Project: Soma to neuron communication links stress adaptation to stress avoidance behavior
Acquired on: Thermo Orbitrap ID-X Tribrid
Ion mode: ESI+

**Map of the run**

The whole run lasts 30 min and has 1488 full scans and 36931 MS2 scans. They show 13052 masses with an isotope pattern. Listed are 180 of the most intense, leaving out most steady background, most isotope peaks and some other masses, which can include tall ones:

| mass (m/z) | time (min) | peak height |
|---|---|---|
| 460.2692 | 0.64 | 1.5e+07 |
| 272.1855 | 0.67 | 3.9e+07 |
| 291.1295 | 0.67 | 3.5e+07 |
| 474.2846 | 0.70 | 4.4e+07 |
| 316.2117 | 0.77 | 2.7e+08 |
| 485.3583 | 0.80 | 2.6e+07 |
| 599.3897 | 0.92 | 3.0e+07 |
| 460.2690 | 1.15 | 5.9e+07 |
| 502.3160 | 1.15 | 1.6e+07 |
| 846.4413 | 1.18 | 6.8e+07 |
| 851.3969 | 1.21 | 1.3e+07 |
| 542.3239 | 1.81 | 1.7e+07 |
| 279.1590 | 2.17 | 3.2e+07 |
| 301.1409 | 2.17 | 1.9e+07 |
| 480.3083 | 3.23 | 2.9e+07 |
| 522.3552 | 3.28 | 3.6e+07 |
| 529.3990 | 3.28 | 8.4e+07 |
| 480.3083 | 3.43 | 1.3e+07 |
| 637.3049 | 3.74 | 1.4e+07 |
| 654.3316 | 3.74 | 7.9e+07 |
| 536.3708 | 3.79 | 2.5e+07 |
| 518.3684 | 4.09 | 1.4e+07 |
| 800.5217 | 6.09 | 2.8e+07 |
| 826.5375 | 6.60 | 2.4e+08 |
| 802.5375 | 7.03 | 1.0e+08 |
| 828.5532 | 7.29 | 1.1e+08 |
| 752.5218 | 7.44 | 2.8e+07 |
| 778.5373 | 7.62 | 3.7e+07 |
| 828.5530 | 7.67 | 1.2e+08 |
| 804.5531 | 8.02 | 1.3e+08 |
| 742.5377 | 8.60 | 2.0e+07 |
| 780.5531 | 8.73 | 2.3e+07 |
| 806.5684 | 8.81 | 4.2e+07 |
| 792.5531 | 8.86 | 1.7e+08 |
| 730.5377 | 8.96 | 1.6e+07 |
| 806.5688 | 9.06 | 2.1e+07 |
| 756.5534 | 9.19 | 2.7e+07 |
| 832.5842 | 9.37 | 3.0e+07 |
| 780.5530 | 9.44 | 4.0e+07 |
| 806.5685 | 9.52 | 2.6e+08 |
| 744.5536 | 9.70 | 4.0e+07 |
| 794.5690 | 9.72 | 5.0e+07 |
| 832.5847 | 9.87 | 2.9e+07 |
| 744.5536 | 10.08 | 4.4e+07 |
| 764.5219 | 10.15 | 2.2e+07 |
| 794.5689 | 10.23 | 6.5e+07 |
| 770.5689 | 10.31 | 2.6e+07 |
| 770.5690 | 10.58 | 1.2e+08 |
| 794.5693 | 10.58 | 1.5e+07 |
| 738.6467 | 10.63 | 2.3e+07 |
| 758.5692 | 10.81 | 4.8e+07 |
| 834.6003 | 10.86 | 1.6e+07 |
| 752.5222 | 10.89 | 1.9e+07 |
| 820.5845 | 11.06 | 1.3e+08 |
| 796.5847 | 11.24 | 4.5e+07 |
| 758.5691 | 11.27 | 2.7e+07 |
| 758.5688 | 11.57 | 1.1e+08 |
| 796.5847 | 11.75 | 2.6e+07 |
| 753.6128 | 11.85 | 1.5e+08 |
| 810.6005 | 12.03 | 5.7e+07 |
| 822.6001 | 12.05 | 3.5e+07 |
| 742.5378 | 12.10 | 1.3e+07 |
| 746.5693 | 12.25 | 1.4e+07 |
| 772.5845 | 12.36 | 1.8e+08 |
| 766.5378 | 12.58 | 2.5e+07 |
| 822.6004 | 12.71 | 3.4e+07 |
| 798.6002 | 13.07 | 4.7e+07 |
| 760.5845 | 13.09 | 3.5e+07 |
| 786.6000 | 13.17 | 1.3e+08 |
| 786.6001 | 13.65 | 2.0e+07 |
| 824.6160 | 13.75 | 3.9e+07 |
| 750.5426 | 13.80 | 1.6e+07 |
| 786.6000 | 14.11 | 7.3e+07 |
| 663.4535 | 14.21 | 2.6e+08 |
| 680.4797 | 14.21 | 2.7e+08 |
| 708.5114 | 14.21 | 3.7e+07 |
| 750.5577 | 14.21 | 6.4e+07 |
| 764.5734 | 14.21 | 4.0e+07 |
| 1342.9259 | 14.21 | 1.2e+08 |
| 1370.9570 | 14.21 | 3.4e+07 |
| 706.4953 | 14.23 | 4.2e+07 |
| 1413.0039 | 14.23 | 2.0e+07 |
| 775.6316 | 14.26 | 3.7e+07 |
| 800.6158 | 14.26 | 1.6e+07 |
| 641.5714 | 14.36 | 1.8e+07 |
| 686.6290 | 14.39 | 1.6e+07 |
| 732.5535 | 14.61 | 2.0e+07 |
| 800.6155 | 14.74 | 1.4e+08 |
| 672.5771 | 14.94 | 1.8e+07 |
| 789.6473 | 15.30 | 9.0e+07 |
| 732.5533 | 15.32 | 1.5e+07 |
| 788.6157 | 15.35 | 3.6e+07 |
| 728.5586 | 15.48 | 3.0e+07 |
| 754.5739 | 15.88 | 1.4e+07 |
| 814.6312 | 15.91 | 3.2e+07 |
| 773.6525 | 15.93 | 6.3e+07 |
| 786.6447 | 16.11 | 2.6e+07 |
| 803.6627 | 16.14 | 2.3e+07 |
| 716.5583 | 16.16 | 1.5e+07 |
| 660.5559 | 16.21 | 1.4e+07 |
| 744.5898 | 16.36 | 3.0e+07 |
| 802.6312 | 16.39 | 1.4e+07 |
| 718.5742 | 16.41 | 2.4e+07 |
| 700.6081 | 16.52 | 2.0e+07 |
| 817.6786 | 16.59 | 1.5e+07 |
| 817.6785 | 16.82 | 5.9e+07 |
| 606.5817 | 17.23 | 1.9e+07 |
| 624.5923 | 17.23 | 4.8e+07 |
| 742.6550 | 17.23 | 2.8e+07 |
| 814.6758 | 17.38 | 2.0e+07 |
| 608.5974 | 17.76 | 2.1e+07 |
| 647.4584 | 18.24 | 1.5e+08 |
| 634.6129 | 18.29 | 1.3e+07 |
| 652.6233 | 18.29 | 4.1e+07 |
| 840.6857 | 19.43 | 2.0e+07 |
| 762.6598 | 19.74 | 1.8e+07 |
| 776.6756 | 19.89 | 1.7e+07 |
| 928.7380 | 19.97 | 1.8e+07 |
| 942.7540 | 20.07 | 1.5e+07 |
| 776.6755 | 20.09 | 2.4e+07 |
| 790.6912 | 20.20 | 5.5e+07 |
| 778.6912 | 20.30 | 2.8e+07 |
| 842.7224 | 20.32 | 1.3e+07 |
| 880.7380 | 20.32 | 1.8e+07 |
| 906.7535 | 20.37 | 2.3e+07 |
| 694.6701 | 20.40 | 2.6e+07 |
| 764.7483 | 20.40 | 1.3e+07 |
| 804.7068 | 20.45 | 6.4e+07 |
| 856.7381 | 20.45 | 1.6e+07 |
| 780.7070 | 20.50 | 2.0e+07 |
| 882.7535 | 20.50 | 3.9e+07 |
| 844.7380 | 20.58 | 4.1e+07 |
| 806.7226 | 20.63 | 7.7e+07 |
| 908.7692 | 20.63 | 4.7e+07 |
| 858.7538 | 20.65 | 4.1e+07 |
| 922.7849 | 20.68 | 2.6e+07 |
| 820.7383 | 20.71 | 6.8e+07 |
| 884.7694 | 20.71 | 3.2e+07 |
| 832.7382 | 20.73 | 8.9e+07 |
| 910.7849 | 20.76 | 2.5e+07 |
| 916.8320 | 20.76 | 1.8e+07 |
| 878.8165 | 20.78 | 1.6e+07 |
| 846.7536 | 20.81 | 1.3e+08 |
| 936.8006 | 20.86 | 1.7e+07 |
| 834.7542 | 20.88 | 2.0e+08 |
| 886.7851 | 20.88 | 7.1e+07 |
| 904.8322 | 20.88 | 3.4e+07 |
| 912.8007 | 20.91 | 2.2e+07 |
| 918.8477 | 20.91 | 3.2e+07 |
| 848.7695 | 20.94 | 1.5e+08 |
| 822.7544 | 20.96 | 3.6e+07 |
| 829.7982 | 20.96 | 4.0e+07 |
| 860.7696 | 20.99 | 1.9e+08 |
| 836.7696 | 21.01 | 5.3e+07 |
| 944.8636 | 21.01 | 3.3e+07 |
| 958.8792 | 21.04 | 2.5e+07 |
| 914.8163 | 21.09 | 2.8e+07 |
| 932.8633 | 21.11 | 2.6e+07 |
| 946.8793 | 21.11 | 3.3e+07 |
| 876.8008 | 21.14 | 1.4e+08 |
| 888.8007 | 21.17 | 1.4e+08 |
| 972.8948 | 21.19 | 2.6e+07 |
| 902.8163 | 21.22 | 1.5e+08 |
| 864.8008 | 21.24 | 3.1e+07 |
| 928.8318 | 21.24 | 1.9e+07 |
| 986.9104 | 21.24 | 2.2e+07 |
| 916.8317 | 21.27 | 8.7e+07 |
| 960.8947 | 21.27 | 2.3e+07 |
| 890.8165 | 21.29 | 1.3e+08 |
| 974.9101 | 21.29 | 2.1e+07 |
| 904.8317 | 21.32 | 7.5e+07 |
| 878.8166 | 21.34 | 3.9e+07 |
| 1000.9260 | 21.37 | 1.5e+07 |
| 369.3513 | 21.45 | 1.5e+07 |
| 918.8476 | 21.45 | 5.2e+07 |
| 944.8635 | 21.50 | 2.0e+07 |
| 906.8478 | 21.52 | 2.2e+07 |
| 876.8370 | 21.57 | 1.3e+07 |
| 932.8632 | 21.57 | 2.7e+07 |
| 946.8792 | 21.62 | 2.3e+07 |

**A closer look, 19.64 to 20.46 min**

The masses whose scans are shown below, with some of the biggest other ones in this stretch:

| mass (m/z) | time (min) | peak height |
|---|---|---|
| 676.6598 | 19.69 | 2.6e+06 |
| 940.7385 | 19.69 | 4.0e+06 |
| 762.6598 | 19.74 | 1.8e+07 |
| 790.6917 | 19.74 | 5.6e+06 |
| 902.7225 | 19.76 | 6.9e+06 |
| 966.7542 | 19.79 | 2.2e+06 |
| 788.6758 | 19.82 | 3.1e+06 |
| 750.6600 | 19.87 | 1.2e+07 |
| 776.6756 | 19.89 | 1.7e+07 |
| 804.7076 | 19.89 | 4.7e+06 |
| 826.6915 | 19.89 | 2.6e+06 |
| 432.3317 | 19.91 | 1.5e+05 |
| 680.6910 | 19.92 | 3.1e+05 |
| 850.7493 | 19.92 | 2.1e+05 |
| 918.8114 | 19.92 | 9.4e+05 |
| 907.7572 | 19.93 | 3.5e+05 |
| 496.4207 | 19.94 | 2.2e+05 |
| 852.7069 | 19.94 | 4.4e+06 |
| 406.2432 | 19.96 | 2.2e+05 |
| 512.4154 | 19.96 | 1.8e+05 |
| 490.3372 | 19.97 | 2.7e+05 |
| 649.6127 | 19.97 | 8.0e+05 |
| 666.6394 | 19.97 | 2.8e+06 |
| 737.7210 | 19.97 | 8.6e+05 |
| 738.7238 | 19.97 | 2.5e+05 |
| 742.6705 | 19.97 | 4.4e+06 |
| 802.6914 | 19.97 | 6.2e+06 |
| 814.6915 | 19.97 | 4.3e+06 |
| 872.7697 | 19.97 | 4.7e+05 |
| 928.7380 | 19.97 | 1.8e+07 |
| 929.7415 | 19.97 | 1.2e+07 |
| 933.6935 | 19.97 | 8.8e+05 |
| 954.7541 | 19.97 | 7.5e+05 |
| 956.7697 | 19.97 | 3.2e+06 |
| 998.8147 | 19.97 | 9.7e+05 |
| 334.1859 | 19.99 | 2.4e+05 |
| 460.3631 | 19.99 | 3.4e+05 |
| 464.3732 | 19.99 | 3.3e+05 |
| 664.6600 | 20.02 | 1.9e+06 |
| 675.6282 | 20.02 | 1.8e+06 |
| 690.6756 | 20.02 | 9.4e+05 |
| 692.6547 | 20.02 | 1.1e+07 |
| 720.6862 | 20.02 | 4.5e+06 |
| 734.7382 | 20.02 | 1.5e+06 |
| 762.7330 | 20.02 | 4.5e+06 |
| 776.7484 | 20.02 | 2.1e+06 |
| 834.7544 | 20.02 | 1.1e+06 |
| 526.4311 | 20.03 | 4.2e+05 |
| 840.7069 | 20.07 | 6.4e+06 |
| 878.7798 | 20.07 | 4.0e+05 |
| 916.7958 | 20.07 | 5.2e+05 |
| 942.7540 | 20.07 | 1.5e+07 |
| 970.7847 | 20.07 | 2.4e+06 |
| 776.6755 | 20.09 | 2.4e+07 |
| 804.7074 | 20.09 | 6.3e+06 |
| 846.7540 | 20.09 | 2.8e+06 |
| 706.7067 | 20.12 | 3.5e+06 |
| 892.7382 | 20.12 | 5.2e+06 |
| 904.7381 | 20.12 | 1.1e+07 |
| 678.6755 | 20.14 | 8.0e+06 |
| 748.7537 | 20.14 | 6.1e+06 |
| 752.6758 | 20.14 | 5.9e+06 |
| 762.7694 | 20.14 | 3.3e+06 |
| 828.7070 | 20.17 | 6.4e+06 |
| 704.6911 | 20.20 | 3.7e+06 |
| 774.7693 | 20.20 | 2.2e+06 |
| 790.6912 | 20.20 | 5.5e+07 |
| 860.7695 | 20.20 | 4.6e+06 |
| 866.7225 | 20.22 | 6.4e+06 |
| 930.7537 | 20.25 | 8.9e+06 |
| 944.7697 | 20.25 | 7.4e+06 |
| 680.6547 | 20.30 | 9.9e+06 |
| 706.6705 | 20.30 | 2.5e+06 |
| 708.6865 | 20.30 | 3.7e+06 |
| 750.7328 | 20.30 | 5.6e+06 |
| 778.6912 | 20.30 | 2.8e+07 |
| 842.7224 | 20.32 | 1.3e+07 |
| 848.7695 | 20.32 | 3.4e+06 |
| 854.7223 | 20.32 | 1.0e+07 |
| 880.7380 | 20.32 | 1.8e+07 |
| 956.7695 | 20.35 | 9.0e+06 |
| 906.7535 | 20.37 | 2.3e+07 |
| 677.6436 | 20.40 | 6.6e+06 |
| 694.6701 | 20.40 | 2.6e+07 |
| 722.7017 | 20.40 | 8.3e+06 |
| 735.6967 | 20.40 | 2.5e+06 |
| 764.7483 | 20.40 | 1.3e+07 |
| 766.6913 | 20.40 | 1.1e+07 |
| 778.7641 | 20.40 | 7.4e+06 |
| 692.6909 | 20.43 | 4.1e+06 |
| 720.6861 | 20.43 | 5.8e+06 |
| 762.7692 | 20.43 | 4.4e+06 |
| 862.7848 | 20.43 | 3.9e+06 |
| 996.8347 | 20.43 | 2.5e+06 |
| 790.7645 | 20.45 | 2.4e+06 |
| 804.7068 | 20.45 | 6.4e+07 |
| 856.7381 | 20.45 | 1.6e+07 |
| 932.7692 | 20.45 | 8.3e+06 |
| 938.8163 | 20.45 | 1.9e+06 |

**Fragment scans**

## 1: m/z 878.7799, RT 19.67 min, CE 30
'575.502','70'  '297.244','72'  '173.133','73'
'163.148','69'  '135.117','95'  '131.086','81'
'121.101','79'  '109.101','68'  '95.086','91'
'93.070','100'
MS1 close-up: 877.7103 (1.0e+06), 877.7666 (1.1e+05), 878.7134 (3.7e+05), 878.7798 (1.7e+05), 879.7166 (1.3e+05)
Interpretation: Best ion formula, uncertain: C54H104NO7+. Estimated probability 0.88. Likely class: Glycerolipids. This scan alone may not settle the call. The spectrum may be mixed.
Peak assignments:
- 93.070 C7H9+
- 95.086 C7H11+
- 109.101 C8H13+
- 121.101 C9H13+
- 131.086 C10H11+
- 135.117 C10H15+
- 163.148 C12H19+
- 297.244 C21H31N+•
- 575.502 C37H67O4+

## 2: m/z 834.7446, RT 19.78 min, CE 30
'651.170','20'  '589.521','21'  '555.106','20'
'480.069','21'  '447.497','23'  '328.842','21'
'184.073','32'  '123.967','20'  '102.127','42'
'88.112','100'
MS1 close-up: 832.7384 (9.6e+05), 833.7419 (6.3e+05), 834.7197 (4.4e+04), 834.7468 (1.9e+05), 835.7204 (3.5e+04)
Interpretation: By mass alone: 102.127 C6H16N+, 88.112 C5H14N+. No formula scored well. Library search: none.

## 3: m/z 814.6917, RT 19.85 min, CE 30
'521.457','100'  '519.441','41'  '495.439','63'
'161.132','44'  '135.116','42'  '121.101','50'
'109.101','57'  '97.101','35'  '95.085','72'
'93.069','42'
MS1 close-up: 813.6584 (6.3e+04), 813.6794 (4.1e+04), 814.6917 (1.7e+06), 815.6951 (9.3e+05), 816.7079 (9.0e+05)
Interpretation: [M+NH4]+ of TG 48:5, C51H88O6 (rule-based lipid annotation).
Peak assignments:
- 93.069 C7H9+
- 95.085 C7H11+
- 97.101 C7H13+
- 109.101 C8H13+
- 121.101 C9H13+
- 135.116 C10H15+
- 161.132 C12H17+
- 495.439 C31H59O4+
- 521.457 C33H61O4+

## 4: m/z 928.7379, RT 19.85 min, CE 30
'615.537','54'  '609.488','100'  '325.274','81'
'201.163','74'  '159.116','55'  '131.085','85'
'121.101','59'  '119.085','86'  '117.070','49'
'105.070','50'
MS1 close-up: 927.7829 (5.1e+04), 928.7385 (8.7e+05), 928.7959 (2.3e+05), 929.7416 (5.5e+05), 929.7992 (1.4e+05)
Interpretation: The ion is C60H98NO6+. Estimated probability 1.00. Likely class: Glycerolipids.
Peak assignments:
- 105.070 C8H9+
- 117.070 C9H9+
- 119.085 C9H11+
- 121.101 C9H13+
- 131.085 C10H11+
- 201.163 C15H21+
- 325.274 C20H37O3+
- 609.488 C40H65O4+
- 615.537 C43H69NO+•

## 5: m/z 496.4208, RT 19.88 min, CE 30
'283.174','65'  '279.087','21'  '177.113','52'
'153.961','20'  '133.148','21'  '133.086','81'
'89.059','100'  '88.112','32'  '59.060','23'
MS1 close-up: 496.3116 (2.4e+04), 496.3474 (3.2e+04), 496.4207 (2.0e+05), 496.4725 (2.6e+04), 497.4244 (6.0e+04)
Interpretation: The ion is C26H58NO7+. Estimated probability 0.92.
Peak assignments:
- 283.174 C12H27O7+

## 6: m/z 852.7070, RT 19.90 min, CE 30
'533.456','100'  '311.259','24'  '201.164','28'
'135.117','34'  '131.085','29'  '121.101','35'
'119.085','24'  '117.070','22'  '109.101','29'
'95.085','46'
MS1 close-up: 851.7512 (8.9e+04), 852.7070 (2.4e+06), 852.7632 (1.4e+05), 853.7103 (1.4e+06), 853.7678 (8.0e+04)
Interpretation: The ion is C54H94NO6+. Estimated probability 0.99. Likely class: Glycerolipids.
Peak assignments:
- 95.085 C7H11+
- 109.101 C8H13+
- 117.070 C9H9+
- 119.085 C9H11+
- 121.101 C9H13+
- 131.085 C10H11+
- 135.117 C10H15+
- 201.164 C15H21+
- 311.259 C22H33N+•
- 533.456 C34H61O4+

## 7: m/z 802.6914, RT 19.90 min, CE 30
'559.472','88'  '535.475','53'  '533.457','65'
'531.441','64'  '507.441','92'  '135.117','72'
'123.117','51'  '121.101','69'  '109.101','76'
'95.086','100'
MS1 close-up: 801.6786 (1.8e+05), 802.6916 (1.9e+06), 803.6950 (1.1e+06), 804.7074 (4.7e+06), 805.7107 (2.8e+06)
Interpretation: Lipid: TG 47:4 (C50H88O6, [M+NH4]+).
Peak assignments:
- 95.086 C7H11+
- 109.101 C8H13+
- 121.101 C9H13+
- 123.117 C9H15+
- 135.117 C10H15+
- 531.441 C34H59O4+
- 559.472 C36H63O4+

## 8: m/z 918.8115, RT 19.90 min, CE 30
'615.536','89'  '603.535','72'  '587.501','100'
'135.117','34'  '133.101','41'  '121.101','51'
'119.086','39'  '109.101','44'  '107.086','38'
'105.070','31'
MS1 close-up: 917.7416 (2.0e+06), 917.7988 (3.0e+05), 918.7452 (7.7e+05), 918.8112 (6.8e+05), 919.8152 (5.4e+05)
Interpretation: Likely formula C57H104O7 ([M+NH4]+, ion C57H108NO7+). Estimated probability 0.91. Likely class: Glycerolipids. The spectrum may be mixed.
Peak assignments:
- 105.070 C8H9+
- 107.086 C8H11+
- 109.101 C8H13+
- 119.086 C9H11+
- 121.101 C9H13+
- 133.101 C10H13+
- 135.117 C10H15+
- 587.501 C38H67O4+
- 603.535 C39H71O4+

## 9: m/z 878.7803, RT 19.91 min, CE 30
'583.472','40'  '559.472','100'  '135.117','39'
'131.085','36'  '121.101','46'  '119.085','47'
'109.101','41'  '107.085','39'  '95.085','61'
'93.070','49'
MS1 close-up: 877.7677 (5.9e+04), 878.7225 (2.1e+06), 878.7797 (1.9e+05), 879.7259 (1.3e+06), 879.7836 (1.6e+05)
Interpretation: By mass alone: 135.117 C10H15+, 131.085 C10H11+, 121.101 C9H13+, 119.085 C9H11+, 109.101 C8H13+, 107.085 C8H11+, 95.085 C7H11+, 93.070 C7H9+. No formula scored well. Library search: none. The spectrum may be mixed.

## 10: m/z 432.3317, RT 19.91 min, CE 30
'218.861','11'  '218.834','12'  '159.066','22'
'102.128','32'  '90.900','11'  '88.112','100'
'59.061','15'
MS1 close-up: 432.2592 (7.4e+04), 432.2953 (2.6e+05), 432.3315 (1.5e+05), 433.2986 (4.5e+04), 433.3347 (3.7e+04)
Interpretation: Best ion formula, uncertain: C23H46NO6+. This spectrum alone may not be enough to confirm it. Estimated probability 0.64. The spectrum may be mixed.
Peak assignments:
- 159.066 C7H11O4+

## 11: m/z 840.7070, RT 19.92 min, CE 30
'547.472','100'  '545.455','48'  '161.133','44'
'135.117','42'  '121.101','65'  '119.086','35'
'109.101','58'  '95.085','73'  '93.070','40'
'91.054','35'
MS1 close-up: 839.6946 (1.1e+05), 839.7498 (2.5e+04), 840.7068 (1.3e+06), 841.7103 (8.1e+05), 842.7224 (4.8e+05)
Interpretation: The ion is C53H94NO6+. Estimated probability 1.00. Likely class: Glycerolipids.
Peak assignments:
- 91.054 C7H7+
- 93.070 C7H9+
- 95.085 C7H11+
- 109.101 C8H13+
- 119.086 C9H11+
- 121.101 C9H13+
- 135.117 C10H15+
- 161.133 C12H17+
- 545.455 C35H61O4+
- 547.472 C35H63O4+

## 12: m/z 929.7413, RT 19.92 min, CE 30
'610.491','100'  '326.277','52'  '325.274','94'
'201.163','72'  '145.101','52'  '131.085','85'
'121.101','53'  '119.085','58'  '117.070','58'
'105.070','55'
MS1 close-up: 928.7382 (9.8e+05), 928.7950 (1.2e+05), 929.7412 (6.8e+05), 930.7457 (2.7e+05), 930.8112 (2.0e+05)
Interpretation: The ion is C60H98NO6+. Estimated probability 0.91. Likely class: Glycerolipids. The selected precursor is its M+1 isotope peak.

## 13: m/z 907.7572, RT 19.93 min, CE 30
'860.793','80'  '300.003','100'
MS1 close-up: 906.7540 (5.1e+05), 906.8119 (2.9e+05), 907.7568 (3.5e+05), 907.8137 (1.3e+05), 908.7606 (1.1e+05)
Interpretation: Best ion formula, uncertain: C58H100NO6+. The selected precursor is its M+1 isotope peak.

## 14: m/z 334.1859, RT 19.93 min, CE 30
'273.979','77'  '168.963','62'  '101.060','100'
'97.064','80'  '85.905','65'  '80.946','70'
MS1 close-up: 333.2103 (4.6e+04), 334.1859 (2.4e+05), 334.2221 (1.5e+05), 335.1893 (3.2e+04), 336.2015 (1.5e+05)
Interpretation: Best ion formula, uncertain: C15H28NO7+. This scan alone may not settle the call. Much of the strong signal is not assigned to this ion.

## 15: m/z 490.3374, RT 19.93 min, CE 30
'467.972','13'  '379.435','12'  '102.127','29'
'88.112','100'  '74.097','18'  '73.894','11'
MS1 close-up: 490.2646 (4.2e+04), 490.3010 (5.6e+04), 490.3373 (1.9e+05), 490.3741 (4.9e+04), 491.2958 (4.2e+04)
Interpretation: Ranked ion formulas (unconfirmed): C25H48NO8+ 0.70. Assuming C25H48NO8+: fragments: 102.127 C6H16N+, 88.112 C5H14N+, 74.097 C4H12N+. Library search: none.

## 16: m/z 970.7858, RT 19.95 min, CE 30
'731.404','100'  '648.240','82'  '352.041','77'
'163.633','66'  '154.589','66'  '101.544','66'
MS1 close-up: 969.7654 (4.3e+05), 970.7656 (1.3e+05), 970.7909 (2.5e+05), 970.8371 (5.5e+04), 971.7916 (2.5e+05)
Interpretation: Best ion formula, uncertain: C63H104NO6+. This scan alone may not settle the call. Much of the strong signal is not assigned to this ion.

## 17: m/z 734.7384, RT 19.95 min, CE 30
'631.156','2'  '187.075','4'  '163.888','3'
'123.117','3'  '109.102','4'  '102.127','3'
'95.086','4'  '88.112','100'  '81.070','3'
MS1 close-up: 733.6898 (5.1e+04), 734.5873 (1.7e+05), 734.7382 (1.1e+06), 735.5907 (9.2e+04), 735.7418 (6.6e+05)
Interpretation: Level 4: C48H96NO3+.

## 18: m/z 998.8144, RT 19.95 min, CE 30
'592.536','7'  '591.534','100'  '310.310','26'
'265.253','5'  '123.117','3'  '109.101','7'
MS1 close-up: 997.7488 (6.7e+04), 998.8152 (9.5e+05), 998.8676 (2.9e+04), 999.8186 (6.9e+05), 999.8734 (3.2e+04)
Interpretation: Likely formula C58H112NO9P ([M+H]+, ion C58H113NO9P+). Estimated probability 0.95. Likely class: Glycerophospholipids.
Peak assignments:
- 109.101 C8H13+
- 310.310 C20H40NO+
- 591.534 C38H71O4+
Structure candidates for C58H112NO9P [M+H]+, most likely first:
- CCCCCCCCC=CCCCCCCCC(=O)OC(COC(=O)CCCCCCCCCCCCCCCC)COP(=O)(O)OCCNC(=O)CCCCCCCCCCCCCCCCC, p=0.11
- CCCCCCCCC=CCCCCCCCC(=O)OCC(COP(=O)(O)OCCNC(=O)CCCCCCCCCCCCCCCCC)OC(=O)CCCCCCCCCCCCCCCC, p=0.08
- something else, p=0.81

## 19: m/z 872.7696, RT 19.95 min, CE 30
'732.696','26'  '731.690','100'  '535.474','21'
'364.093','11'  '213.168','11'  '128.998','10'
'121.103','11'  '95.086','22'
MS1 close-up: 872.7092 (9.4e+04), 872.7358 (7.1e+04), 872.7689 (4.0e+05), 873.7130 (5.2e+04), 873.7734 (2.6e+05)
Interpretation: Best ion formula, uncertain: C55H102NO6+.
Peak assignments:
- 95.086 C7H11+
- 731.690 C48H91O4+

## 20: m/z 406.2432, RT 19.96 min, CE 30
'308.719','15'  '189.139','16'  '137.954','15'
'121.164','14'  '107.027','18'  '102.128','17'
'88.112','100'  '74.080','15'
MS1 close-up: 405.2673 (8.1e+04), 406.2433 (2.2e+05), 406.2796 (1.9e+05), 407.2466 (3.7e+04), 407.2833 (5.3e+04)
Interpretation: By mass alone: 102.128 C6H16N+, 88.112 C5H14N+. Ranked ion formulas (unconfirmed): C19H36NO8+ 0.46. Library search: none. The spectrum may be mixed.

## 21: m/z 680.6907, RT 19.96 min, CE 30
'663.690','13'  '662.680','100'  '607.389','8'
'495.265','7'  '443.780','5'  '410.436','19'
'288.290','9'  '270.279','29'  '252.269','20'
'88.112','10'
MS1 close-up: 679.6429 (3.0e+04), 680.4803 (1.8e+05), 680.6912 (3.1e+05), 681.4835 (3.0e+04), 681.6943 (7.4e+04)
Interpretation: Likely formula C44H89NO3 ([M+H]+, ion C44H90NO3+). Estimated probability 0.96. Likely class: Sphingolipids.
Peak assignments:
- 88.112 C5H14N+
- 252.269 C17H34N+
- 270.279 C17H36NO+
- 662.680 C44H88NO2+

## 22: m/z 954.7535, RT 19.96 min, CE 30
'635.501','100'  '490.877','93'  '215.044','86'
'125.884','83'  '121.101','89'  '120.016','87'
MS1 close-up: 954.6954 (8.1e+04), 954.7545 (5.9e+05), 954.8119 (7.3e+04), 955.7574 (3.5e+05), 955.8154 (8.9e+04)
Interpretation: The ion is C62H100NO6+. This scan alone may not settle the call.

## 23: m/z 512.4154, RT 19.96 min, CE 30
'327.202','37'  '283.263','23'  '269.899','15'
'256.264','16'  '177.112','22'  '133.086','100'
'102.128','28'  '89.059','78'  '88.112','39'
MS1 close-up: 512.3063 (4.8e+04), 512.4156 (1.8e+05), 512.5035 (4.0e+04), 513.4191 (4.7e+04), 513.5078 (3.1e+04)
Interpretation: The ion is C26H58NO8+. Estimated probability 0.99. Likely class: Organooxygen compounds.
Peak assignments:
- 89.059 C4H9O2+
- 133.086 C6H13O3+
- 177.112 C8H17O4+

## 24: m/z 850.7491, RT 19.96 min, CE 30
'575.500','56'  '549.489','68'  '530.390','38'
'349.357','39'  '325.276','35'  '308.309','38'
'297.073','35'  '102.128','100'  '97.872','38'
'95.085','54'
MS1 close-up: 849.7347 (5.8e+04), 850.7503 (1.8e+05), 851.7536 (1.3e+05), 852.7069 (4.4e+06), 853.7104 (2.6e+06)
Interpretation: The ion is C52H100NO7+. This scan alone may not settle the call.

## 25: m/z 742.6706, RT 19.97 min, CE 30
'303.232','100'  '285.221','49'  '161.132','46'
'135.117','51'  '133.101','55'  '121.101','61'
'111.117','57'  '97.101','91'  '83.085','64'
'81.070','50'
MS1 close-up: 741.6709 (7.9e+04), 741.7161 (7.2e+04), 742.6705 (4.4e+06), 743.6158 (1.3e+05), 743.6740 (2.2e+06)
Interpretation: Likely formula C48H84O4 ([M+NH4]+, ion C48H88NO4+). Estimated probability 0.87.
Peak assignments:
- 81.070 C6H9+
- 83.085 C6H11+
- 97.101 C7H13+
- 111.117 C8H15+
- 121.101 C9H13+
- 133.101 C10H13+
- 135.117 C10H15+
- 161.132 C12H17+
- 285.221 C20H29O+
- 303.232 C20H31O2+

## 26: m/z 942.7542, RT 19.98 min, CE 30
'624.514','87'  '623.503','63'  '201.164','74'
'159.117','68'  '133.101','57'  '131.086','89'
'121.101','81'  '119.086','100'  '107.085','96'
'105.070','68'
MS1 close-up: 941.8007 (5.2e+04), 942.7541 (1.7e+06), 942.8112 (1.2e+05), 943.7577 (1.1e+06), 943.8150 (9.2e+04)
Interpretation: The ion is C61H100NO6+. Estimated probability 1.00. Likely class: Glycerolipids.
Peak assignments:
- 105.070 C8H9+
- 107.085 C8H11+
- 119.086 C9H11+
- 121.101 C9H13+
- 131.086 C10H11+
- 133.101 C10H13+
- 159.117 C12H15+
- 201.164 C15H21+
- 623.503 C41H67O4+
- 624.514 C44H66NO+

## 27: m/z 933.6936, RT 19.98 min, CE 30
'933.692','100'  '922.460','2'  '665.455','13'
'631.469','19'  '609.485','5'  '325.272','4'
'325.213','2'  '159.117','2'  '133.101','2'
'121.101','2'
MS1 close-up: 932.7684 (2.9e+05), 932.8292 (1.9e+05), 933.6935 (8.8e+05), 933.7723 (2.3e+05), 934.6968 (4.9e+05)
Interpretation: Best ion formula, uncertain: C60H94NaO6+.
Peak assignments:
- 121.101 C9H13+
- 133.101 C10H13+
- 159.117 C12H15+
- 325.213 C20H30NaO2+
- 325.272 C18H38NaO3+
- 665.455 C45H61O4+
- 933.692 precursor

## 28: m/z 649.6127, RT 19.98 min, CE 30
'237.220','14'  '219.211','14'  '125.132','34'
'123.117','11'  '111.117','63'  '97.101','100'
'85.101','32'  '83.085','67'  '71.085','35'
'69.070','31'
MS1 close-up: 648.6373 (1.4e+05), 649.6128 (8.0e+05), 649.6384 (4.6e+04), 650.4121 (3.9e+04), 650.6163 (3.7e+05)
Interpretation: Best ion formula, uncertain: C42H81O4+. Estimated probability 0.80.
Peak assignments:
- 69.070 C5H9+
- 71.085 C5H11+
- 83.085 C6H11+
- 85.101 C6H13+
- 97.101 C7H13+
- 111.117 C8H15+
- 123.117 C9H15+
- 125.132 C9H17+
- 219.211 C16H27+
- 237.220 C16H29O+

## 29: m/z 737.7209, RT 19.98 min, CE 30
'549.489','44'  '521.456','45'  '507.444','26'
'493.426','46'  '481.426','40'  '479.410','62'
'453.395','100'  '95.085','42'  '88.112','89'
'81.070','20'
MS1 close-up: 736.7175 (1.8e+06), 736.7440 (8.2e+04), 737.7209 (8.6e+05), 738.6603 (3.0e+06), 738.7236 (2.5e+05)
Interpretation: Best ion formula, uncertain: C47H94NO4+. The selected precursor is its M+1 isotope peak.

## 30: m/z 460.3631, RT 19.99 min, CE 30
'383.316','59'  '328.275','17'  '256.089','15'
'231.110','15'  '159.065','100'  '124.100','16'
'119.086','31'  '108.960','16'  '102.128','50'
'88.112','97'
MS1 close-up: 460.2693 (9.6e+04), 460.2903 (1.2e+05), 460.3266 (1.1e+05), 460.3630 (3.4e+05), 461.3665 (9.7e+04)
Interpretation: The ion is C25H50NO6+. Estimated probability 0.96.
Peak assignments:
- 119.086 C9H11+
- 159.065 C7H11O4+
- 328.275 C23H36O+•

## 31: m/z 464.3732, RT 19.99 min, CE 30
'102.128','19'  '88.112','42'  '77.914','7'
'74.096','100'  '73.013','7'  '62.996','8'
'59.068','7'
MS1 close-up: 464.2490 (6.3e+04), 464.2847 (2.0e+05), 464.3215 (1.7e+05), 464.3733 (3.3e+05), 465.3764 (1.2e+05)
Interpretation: The ion is C28H50NO4+. Estimated probability 0.98.
Peak assignments:
- 74.096 C4H12N+
- 88.112 C5H14N+
- 102.128 C6H16N+

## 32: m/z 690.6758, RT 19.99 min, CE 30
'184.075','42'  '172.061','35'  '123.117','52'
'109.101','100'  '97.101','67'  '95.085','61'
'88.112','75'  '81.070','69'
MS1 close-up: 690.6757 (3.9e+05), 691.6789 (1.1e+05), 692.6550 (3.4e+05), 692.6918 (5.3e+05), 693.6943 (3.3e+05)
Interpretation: Formula only (level 4): ion C45H88NO3+; adduct uncertain.
Peak assignments:
- 81.070 C6H9+
- 95.085 C7H11+
- 97.101 C7H13+
- 109.101 C8H13+
- 123.117 C9H15+

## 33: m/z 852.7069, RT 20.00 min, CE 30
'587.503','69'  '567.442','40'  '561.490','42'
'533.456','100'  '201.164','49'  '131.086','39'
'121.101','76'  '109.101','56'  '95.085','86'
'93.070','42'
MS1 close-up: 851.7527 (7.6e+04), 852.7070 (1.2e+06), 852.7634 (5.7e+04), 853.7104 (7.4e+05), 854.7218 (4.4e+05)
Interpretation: The ion is C54H94NO6+. Estimated probability 0.99. Likely class: Glycerolipids.
Peak assignments:
- 93.070 C7H9+
- 95.085 C7H11+
- 109.101 C8H13+
- 121.101 C9H13+
- 131.086 C10H11+
- 201.164 C15H21+
- 533.456 C34H61O4+
- 561.490 C39H63NO+•
- 587.503 C38H67O4+

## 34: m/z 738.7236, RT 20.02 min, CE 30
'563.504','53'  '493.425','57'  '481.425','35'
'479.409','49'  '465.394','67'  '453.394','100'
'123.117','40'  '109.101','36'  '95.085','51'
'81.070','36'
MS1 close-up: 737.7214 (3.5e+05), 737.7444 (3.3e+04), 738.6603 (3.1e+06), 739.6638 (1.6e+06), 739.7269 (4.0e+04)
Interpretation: By mass alone: 123.117 C9H15+, 109.101 C8H13+, 95.085 C7H11+, 81.070 C6H9+. No formula scored well. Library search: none. The spectrum may be mixed.

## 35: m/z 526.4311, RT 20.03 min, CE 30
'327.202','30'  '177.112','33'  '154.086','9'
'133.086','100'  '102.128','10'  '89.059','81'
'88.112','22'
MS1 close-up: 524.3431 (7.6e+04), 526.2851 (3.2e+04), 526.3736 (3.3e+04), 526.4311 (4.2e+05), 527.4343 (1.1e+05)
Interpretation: The ion is C27H60NO8+. Estimated probability 0.99. Likely class: Organooxygen compounds.
Peak assignments:
- 154.086 C8H12NO2+
- 327.202 C14H31O8+

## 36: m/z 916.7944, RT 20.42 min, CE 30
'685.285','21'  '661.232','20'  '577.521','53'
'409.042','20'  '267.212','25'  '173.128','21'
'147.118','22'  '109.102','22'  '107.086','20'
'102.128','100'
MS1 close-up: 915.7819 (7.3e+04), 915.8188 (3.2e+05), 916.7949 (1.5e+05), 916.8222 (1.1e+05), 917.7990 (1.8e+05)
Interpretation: Best ion formula, uncertain: C57H106NO7+. This scan alone may not settle the call.

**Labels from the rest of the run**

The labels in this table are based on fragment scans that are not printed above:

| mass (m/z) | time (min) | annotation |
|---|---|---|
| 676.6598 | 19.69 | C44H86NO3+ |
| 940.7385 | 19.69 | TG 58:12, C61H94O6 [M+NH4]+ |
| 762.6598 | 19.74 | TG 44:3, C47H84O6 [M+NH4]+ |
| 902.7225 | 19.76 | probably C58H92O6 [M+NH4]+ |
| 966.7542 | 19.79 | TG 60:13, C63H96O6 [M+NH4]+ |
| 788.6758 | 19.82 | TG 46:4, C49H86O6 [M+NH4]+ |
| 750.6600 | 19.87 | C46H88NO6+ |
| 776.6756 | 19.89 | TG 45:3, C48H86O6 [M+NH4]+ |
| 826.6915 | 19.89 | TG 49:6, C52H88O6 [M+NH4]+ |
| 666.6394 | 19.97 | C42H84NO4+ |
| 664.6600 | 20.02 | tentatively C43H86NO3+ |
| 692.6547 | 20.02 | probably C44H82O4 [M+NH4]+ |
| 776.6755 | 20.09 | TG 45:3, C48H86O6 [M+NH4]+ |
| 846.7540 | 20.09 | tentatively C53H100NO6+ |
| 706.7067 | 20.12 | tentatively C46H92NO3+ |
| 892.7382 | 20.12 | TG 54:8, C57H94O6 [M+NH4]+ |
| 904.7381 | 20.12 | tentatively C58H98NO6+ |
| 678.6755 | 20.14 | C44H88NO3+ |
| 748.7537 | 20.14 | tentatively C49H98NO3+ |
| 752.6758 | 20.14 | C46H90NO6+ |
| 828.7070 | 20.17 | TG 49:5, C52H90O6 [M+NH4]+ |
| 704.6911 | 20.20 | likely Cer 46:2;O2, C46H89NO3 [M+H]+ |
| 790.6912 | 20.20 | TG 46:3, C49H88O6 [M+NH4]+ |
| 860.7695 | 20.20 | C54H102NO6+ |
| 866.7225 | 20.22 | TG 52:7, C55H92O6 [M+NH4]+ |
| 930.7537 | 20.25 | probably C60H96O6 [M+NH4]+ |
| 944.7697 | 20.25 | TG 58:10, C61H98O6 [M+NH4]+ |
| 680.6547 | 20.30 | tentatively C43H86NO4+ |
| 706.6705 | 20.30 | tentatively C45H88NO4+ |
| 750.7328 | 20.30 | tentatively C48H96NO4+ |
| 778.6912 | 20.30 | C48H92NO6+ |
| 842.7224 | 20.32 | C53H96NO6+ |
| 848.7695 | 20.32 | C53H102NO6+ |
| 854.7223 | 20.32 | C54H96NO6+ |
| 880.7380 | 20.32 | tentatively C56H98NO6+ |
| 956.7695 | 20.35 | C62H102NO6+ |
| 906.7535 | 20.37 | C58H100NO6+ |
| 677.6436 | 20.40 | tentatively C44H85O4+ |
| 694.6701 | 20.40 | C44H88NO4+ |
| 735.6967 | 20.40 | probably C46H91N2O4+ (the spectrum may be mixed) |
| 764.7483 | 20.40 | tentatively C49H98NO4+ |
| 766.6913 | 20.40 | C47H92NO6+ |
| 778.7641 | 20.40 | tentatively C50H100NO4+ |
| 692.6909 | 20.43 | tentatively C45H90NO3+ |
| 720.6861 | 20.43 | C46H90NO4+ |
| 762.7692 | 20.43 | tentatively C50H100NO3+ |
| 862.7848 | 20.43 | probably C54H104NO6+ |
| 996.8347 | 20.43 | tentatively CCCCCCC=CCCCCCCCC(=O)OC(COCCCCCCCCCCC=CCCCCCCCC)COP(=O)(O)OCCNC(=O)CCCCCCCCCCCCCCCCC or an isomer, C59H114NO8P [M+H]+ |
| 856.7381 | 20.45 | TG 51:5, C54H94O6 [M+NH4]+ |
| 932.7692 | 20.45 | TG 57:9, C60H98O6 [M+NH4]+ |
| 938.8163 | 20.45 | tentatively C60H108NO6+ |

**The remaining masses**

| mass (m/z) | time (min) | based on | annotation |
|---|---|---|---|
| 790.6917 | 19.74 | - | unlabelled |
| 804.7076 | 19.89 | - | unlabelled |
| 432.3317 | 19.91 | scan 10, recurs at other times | tentatively C23H46NO6+ (the spectrum may be mixed) (perhaps background, or a peak's tail) |
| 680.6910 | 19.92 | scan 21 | probably C44H89NO3 [M+H]+ |
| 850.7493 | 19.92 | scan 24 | probably C52H100NO7+ |
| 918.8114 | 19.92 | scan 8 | probably C57H104O7 [M+NH4]+ (the spectrum may be mixed) |
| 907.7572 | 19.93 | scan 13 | perhaps an isotope peak of C58H100NO6+ |
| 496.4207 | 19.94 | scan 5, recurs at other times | C26H58NO7+ (perhaps background, or a peak's tail) |
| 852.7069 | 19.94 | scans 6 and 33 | C54H94NO6+ |
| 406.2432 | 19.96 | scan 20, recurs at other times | unlabelled (perhaps background, or a peak's tail) |
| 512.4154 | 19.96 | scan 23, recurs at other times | C26H58NO8+ (perhaps background, or a peak's tail) |
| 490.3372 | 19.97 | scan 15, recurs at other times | unlabelled (perhaps background, or a peak's tail) |
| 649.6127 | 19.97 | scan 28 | tentatively C42H81O4+ |
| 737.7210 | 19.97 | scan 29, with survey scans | probably an isotope peak of 736.7175 |
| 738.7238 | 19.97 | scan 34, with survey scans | probably an isotope peak of 736.7175 |
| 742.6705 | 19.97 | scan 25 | probably C48H84O4 [M+NH4]+ |
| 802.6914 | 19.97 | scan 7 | TG 47:4, C50H88O6 [M+NH4]+ |
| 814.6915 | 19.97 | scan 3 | TG 48:5, C51H88O6 [M+NH4]+ |
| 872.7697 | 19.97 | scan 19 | tentatively C55H102NO6+ |
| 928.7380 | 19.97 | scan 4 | C60H98NO6+ |
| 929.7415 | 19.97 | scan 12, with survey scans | probably an isotope peak of 928.7380 |
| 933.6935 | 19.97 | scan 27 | tentatively C60H94NaO6+ |
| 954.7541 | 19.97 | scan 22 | probably C62H100NO6+ |
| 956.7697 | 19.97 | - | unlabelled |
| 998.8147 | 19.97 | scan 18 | probably C58H112NO9P [M+H]+ |
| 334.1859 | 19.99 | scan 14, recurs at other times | tentatively C15H28NO7+ (the spectrum may be mixed) (perhaps background, or a peak's tail) |
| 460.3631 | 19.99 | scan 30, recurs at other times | C25H50NO6+ (perhaps background, or a peak's tail) |
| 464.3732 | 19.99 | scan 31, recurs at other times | C28H50NO4+ (perhaps background, or a peak's tail) |
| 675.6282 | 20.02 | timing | probably [M+H]+ of the molecule that gives 692.6547 (C44H82O4) |
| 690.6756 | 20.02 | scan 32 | C45H88NO3+ |
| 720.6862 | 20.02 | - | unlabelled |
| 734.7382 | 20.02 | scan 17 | C48H96NO3+ |
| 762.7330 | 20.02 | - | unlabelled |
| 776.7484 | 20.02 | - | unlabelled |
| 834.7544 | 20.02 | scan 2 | unlabelled |
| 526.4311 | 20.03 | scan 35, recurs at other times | C27H60NO8+ (perhaps background, or a peak's tail) |
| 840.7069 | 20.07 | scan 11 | C53H94NO6+ |
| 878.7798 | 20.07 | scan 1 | tentatively C54H104NO7+ (the spectrum may be mixed) |
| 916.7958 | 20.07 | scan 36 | tentatively C57H106NO7+ |
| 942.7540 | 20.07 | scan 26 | C61H100NO6+ |
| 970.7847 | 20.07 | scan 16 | tentatively C63H104NO6+ (the spectrum may be mixed) |
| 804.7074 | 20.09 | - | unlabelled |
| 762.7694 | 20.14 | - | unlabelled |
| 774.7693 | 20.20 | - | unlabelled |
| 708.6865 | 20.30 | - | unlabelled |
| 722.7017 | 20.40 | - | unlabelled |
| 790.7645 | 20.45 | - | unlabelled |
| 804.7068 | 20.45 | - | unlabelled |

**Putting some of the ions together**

- At 20.02 min, 2 masses probably come from one molecule, C44H82O4: 692.6547 [M+NH4]+ and 675.6282 [M+H]+.